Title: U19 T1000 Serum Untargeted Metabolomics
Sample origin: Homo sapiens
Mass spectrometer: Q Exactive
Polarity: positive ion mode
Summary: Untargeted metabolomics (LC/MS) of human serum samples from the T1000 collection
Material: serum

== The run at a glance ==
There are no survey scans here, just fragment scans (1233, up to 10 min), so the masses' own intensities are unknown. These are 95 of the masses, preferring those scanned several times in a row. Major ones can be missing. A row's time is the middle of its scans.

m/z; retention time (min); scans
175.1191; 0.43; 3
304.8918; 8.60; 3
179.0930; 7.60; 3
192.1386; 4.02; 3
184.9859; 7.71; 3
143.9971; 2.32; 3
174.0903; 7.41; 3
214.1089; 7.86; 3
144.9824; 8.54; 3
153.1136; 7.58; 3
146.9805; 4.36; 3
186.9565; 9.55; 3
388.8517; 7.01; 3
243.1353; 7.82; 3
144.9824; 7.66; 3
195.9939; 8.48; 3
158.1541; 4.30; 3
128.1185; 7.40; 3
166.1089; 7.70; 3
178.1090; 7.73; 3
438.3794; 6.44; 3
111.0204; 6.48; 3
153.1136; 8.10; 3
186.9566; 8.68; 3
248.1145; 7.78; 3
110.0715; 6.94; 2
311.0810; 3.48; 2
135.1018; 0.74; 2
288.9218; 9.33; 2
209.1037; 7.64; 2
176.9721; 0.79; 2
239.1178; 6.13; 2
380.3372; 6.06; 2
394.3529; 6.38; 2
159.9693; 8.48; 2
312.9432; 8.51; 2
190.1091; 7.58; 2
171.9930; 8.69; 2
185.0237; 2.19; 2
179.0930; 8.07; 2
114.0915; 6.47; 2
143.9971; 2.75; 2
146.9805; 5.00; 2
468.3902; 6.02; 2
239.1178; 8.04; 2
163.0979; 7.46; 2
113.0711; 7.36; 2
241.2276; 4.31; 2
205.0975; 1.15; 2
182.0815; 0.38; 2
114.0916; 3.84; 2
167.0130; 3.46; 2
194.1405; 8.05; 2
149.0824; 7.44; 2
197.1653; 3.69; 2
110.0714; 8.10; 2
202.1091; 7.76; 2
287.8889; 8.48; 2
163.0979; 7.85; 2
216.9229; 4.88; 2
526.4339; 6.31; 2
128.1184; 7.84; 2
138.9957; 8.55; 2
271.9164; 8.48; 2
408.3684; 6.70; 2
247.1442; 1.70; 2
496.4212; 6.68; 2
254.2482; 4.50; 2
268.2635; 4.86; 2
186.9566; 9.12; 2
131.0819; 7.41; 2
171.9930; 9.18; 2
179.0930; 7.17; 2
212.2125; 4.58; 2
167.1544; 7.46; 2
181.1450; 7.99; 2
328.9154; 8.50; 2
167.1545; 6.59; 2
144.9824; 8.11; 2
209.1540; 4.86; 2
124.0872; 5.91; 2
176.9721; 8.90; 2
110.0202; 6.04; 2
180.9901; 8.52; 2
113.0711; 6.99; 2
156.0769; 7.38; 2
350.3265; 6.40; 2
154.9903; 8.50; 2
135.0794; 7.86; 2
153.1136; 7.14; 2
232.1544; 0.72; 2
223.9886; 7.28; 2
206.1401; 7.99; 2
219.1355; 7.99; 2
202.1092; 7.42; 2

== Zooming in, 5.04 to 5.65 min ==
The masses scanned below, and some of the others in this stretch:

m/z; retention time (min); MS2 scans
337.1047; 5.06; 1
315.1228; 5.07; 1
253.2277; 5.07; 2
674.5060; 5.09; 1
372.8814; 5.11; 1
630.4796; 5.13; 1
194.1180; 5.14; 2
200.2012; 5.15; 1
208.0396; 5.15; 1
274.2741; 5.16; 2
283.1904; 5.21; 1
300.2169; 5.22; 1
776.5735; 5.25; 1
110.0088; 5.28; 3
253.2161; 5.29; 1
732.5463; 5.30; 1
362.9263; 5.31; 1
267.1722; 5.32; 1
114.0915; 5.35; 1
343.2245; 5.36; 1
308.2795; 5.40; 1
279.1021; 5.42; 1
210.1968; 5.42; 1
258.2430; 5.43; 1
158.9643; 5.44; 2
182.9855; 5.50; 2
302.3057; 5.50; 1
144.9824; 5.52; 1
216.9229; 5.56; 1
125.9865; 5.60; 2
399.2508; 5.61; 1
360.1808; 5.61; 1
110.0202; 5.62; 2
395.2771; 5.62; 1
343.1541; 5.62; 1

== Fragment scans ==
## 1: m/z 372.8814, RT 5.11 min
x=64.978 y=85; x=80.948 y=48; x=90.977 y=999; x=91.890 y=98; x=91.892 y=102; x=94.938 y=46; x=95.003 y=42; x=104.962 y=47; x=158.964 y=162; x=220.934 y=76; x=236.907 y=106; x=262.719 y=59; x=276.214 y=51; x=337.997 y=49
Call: Likely inorganic or metal-containing ion.

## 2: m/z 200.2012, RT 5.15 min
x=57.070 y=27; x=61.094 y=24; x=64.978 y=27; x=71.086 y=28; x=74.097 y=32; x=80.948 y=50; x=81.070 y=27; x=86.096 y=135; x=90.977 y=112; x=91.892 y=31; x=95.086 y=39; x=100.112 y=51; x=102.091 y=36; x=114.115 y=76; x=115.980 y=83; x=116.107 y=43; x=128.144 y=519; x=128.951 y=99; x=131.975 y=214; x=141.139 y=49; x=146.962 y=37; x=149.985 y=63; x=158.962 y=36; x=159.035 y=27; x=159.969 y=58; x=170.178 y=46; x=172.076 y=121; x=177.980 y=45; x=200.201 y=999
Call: Ion formula C12H26NO+; adduct and structure open. A better scan would help confirm this.

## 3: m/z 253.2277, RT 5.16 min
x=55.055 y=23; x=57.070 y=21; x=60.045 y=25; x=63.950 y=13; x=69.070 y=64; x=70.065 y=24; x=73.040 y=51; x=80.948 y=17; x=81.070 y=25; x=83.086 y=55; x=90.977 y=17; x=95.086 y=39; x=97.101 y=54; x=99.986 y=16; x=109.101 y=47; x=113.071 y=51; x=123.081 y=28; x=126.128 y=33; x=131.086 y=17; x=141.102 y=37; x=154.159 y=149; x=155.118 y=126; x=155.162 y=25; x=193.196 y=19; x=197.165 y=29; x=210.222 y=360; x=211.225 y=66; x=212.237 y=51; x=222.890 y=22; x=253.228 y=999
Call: Ion formula probably C15H29N2O+.
Peak formulas, by exact mass: 253.228: precursor; 210.222: C14H28N+ loss of HNCO; 197.165: C11H21N2O+ loss of C4H8; 193.196: C14H25+ loss of CH4N2O; 155.118: C8H15N2O+ loss of C7H14; 154.159: C10H20N+ loss of C5H9NO; 141.102: C7H13N2O+ loss of C8H16; 131.086: C10H11+; 126.128: C8H16N+ loss of C7H13NO; 123.081: C8H11O+ loss of C7H18N2; 113.071: C5H9N2O+ loss of C10H20; 109.101: C8H13+ loss of C7H16N2O; 97.101: C7H13+ loss of C8H16N2O; 95.086: C7H11+ loss of C8H18N2O; 83.086: C6H11+ loss of C9H18N2O; 81.070: C6H9+ loss of C9H20N2O; 73.040: C2H5N2O+ loss of C13H24; 70.065: C4H8N+ loss of C11H21NO; 69.070: C5H9+ loss of C10H20N2O; 60.045: C2H6NO+ loss of C13H23N; 57.070: C4H9+ loss of C11H20N2O; 55.055: C4H7+ loss of C11H22N2O

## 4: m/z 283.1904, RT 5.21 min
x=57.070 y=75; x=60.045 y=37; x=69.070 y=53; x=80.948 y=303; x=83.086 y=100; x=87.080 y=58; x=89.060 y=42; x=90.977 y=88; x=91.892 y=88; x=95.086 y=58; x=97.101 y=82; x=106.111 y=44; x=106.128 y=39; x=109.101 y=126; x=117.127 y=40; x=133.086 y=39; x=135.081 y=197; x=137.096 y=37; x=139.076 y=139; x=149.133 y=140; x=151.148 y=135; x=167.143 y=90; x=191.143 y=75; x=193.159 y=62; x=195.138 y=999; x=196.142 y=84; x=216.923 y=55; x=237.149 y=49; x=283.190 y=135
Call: C16H27O4+; most likely C16H26O4 as [M+H]+. No structure assigned.
Peak formulas, by exact mass: 283.190: precursor; 237.149: C14H21O3+ loss of C2H6O; 195.138: C12H19O2+ loss of C4H8O2; 193.159: C13H21O+ loss of C3H6O3; 191.143: C13H19O+ loss of C3H8O3; 167.143: C11H19O+ loss of C5H8O3; 151.148: C11H19+ loss of C5H8O4; 149.133: C11H17+ loss of C5H10O4; 139.076: C8H11O2+ loss of C8H16O2; 135.081: C9H11O+ loss of C7H16O3; 117.127: C7H17O+ loss of C9H10O3; 109.101: C8H13+ loss of C8H14O4; 97.101: C7H13+ loss of C9H14O4; 95.086: C7H11+ loss of C9H16O4; 87.080: C5H11O+ loss of C11H16O3; 83.086: C6H11+; 69.070: C5H9+; 57.070: C4H9+

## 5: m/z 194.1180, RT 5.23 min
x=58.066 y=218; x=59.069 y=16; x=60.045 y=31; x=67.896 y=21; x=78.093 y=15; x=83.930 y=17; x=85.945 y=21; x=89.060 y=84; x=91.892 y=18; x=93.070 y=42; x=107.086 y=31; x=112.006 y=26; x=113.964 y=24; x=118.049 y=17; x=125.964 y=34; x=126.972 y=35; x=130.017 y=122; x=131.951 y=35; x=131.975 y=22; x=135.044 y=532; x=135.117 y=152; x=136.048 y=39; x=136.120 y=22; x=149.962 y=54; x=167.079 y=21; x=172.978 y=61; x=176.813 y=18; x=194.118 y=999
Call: Ion formula probably C11H16NO2+.
Peak formulas, by exact mass: 194.118: precursor; 135.117: C10H15+ loss of CHNO2; 135.044: C8H7O2+ loss of C3H9N; 107.086: C8H11+ loss of C3H5NO2; 93.070: C7H9+ loss of C4H7NO2; 60.045: C2H6NO+ loss of C9H10O; 58.066: C3H8N+ loss of C8H8O2
Candidates, with the chance of each: 34% (3-carboxyphenyl)methyl-trimethylazanium, C[N+](C)(C)Cc1cccc(C(=O)O)c1 as [M]+; 12% (4-carboxyphenyl)methyl-trimethylazanium, C[N+](C)(C)Cc1ccc(C(=O)O)cc1 as [M]+; 5% 1,3-Benzodioxolylbutanamine, CCC(N)Cc1ccc2c(c1)OCO2 as [M+H]+; 49% none of these

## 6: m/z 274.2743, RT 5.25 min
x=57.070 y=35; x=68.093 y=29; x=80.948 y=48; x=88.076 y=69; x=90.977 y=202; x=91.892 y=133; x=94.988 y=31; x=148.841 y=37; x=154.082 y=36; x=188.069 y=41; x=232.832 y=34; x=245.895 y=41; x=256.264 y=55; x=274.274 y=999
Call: Ion formula C16H36NO2+; adduct and structure open.

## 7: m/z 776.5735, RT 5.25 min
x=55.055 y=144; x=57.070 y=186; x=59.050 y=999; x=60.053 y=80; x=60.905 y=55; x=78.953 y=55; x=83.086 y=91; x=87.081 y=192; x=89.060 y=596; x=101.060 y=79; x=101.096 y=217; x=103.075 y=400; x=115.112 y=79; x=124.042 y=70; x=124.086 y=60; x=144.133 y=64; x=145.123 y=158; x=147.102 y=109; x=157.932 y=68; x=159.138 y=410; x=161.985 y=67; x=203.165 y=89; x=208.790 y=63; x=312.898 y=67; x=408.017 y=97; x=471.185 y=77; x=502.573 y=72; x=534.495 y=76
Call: C38H82NO14+; most likely C38H78O14 as [M+NH4]+. No structure assigned.
Peak formulas, by exact mass: 203.165: C11H23O3+; 159.138: C9H19O2+; 147.102: C7H15O3+; 145.123: C8H17O2+; 115.112: C7H15O+; 103.075: C5H11O2+; 101.096: C6H13O+; 101.060: C5H9O2+; 89.060: C4H9O2+; 87.081: C5H11O+; 83.086: C6H11+; 59.050: C3H7O+; 57.070: C4H9+; 55.055: C4H7+

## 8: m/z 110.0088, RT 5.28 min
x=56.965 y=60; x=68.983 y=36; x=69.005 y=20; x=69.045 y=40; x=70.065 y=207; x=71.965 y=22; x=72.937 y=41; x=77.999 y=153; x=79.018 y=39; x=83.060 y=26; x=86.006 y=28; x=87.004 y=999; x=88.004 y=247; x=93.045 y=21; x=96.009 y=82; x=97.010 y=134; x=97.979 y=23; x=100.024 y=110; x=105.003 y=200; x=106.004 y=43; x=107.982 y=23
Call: Probably not a sample metabolite as such: magnesium adduct ion, MgC3H4NO2+.

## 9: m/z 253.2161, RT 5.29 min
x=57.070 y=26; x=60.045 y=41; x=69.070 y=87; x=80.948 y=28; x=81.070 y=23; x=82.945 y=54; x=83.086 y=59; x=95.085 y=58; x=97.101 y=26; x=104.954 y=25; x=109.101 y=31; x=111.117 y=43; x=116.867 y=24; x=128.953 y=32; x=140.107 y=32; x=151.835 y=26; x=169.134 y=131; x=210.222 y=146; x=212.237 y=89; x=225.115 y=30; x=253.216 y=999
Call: Ion formula probably C16H29O2+. Another ion of the same compound would help confirm this.

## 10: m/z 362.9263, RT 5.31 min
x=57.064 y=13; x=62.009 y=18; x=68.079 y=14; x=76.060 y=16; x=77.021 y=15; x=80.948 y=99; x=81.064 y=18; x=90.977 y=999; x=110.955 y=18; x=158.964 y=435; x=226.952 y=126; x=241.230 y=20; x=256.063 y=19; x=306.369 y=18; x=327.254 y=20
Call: Likely salt cluster ion.

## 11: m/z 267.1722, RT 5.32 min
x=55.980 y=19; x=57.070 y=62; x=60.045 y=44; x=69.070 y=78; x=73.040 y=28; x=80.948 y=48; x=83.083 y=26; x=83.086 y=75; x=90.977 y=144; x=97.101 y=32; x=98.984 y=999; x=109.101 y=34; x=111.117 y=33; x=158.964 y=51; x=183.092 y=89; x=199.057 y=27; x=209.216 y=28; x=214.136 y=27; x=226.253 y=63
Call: Tentatively Tributyl phosphate, CCCCOP(=O)(OCCCC)OCCCC (C12H27O4P, [M+H]+). Class: Organic phosphoric acids and derivatives.
Peak formulas, by exact mass: 98.984: H4O4P+ loss of C12H24; 83.086: C6H11+; 69.070: C5H9+; 57.070: C4H9+
Candidates for C12H27O4P [M+H]+, with the chance of each: 61% Tributyl phosphate, CCCCOP(=O)(OCCCC)OCCCC; 6% Triisobutyl phosphate, CC(C)COP(=O)(OCC(C)C)OCC(C)C; 33% none of these

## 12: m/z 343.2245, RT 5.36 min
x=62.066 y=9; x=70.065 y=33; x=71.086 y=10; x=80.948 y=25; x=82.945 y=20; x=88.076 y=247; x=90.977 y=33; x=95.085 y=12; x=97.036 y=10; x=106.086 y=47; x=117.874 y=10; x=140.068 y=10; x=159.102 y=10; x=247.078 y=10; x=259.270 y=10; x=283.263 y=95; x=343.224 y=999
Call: Low-mass fragments fit 106.086 C4H12NO2+, 88.076 C4H10NO+, 70.065 C4H8N+.

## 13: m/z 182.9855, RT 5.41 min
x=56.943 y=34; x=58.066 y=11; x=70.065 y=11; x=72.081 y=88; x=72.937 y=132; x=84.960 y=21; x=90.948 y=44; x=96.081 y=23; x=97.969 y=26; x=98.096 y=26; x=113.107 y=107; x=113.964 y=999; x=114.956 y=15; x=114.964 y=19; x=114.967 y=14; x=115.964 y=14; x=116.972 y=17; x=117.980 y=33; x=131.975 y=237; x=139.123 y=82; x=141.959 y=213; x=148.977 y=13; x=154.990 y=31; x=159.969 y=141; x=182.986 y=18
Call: Likely inorganic or metal-containing ion.

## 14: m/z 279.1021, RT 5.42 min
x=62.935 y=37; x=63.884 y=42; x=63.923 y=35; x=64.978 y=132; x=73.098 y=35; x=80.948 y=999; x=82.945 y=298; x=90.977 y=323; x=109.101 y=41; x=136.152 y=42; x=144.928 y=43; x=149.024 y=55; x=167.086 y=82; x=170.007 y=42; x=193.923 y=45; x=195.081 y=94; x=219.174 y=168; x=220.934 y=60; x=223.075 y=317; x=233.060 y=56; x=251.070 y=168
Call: Ion formula probably C18H15O3+. A better scan would help confirm this. Some main peaks are unassigned, so the spectrum may be mixed.

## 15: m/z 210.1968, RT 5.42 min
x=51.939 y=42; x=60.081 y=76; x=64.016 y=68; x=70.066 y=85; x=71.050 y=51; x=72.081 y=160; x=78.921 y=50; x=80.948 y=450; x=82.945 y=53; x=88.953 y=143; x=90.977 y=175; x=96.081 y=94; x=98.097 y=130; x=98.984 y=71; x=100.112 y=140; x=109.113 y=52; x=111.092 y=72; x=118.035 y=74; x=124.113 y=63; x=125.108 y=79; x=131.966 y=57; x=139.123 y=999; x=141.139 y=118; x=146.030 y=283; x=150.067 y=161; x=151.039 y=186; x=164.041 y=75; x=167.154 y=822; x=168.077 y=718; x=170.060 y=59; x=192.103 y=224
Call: Ion formula probably C12H24N3+.
Peak formulas, by exact mass: 167.154: C10H19N2+ loss of C2H5N; 141.139: C8H17N2+ loss of C4H7N; 139.123: C8H15N2+ loss of C4H9N; 125.108: C7H13N2+ loss of C5H11N; 124.113: C8H14N+ loss of C4H10N2; 111.092: C6H11N2+ loss of C6H13N; 100.112: C6H14N+ loss of C6H10N2; 98.097: C6H12N+ loss of C6H12N2; 96.081: C6H10N+ loss of C6H14N2; 72.081: C4H10N+ loss of C8H14N2; 70.066: C4H8N+ loss of C8H16N2; 60.081: C3H10N+ loss of C9H14N2

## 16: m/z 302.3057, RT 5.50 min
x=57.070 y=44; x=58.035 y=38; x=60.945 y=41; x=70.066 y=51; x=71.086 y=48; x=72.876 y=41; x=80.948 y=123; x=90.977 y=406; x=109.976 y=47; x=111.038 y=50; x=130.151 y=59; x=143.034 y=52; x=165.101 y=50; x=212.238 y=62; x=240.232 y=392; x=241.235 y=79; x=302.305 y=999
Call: Ion formula C18H40NO2+; adduct and structure open.

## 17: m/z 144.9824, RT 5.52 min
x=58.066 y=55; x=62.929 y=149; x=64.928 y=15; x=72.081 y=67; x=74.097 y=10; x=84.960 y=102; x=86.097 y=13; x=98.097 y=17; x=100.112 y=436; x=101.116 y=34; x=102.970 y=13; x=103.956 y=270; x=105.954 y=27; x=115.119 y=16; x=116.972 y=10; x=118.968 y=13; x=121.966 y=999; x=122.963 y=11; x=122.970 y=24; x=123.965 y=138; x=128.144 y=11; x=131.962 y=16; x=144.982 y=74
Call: Likely inorganic or metal-containing ion.

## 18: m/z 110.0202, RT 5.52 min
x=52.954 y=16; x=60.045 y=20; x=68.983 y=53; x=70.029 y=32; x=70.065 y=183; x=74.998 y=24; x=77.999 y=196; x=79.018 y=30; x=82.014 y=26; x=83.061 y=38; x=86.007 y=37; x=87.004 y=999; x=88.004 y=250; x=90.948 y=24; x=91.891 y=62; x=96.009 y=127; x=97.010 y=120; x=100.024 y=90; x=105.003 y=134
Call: Likely inorganic or metal-containing ion.

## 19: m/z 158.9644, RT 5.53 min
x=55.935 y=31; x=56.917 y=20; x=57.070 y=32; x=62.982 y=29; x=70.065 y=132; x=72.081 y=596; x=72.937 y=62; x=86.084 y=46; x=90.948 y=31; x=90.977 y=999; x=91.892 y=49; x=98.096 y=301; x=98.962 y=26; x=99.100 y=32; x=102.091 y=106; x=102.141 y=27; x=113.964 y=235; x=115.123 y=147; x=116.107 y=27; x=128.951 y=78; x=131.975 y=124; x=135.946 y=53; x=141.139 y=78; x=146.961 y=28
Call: Likely salt cluster ion. A better scan would help confirm this.

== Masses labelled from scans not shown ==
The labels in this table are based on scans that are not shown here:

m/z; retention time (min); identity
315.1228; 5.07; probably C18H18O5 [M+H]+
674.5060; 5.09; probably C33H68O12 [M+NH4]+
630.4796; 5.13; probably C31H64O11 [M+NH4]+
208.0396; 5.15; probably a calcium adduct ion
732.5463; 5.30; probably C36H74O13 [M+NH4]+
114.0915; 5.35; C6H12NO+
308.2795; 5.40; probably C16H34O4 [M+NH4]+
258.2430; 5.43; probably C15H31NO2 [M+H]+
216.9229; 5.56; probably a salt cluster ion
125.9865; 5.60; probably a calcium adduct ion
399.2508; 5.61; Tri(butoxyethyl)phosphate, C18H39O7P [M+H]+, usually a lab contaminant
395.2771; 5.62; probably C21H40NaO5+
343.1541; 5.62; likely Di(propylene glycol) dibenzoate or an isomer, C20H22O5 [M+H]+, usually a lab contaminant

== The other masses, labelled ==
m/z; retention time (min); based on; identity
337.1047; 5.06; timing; probably [M+Na]+ of the molecule that gives 315.1228 (C18H18O5)
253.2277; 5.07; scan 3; tentatively C15H29N2O+
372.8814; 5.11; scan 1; probably an inorganic or metal-containing ion
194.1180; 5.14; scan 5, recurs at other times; tentatively C11H16NO2+ (perhaps background, or a peak's tail)
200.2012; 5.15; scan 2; probably C12H26NO+
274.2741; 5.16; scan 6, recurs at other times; probably C16H36NO2+ (perhaps background, or a peak's tail)
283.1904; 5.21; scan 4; probably C16H26O4 [M+H]+
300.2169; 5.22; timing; probably [M+NH4]+ of the molecule that gives 283.1904 (C16H26O4)
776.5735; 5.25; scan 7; probably C38H78O14 [M+NH4]+
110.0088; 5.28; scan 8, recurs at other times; probably a magnesium adduct ion (perhaps background, or a peak's tail)
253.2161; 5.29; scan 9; tentatively C16H29O2+
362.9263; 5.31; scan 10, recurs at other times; probably a salt cluster ion (perhaps background, or a peak's tail)
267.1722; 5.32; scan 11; tentatively Tributyl phosphate, C12H27O4P [M+H]+, usually a lab contaminant
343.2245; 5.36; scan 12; not assigned
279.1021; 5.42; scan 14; tentatively C18H15O3+ (the spectrum may be mixed)
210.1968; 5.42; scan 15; tentatively C12H24N3+
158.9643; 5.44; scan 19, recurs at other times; probably a salt cluster ion (perhaps background, or a peak's tail)
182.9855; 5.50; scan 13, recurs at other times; probably an inorganic or metal-containing ion (perhaps background, or a peak's tail)
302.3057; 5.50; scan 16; probably C18H40NO2+
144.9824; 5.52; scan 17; probably an inorganic or metal-containing ion
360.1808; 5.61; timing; probably [M+NH4]+ of the molecule that gives 343.1541 (likely Di(propylene glycol) dibenzoate or an isomer), usually a lab contaminant
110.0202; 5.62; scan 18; probably an inorganic or metal-containing ion

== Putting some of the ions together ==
- At 5.07 min, 2 masses probably come from one molecule, C18H18O5: 315.1228 [M+H]+ and 337.1047 [M+Na]+.
- At 5.21 min, 2 masses probably come from one molecule, C16H26O4: 283.1904 [M+H]+ and 300.2169 [M+NH4]+.
- At 5.62 min, 2 masses probably come from one molecule, likely Di(propylene glycol) dibenzoate or an isomer (C20H22O5), usually a lab contaminant: 343.1541 [M+H]+ and 360.1808 [M+NH4]+.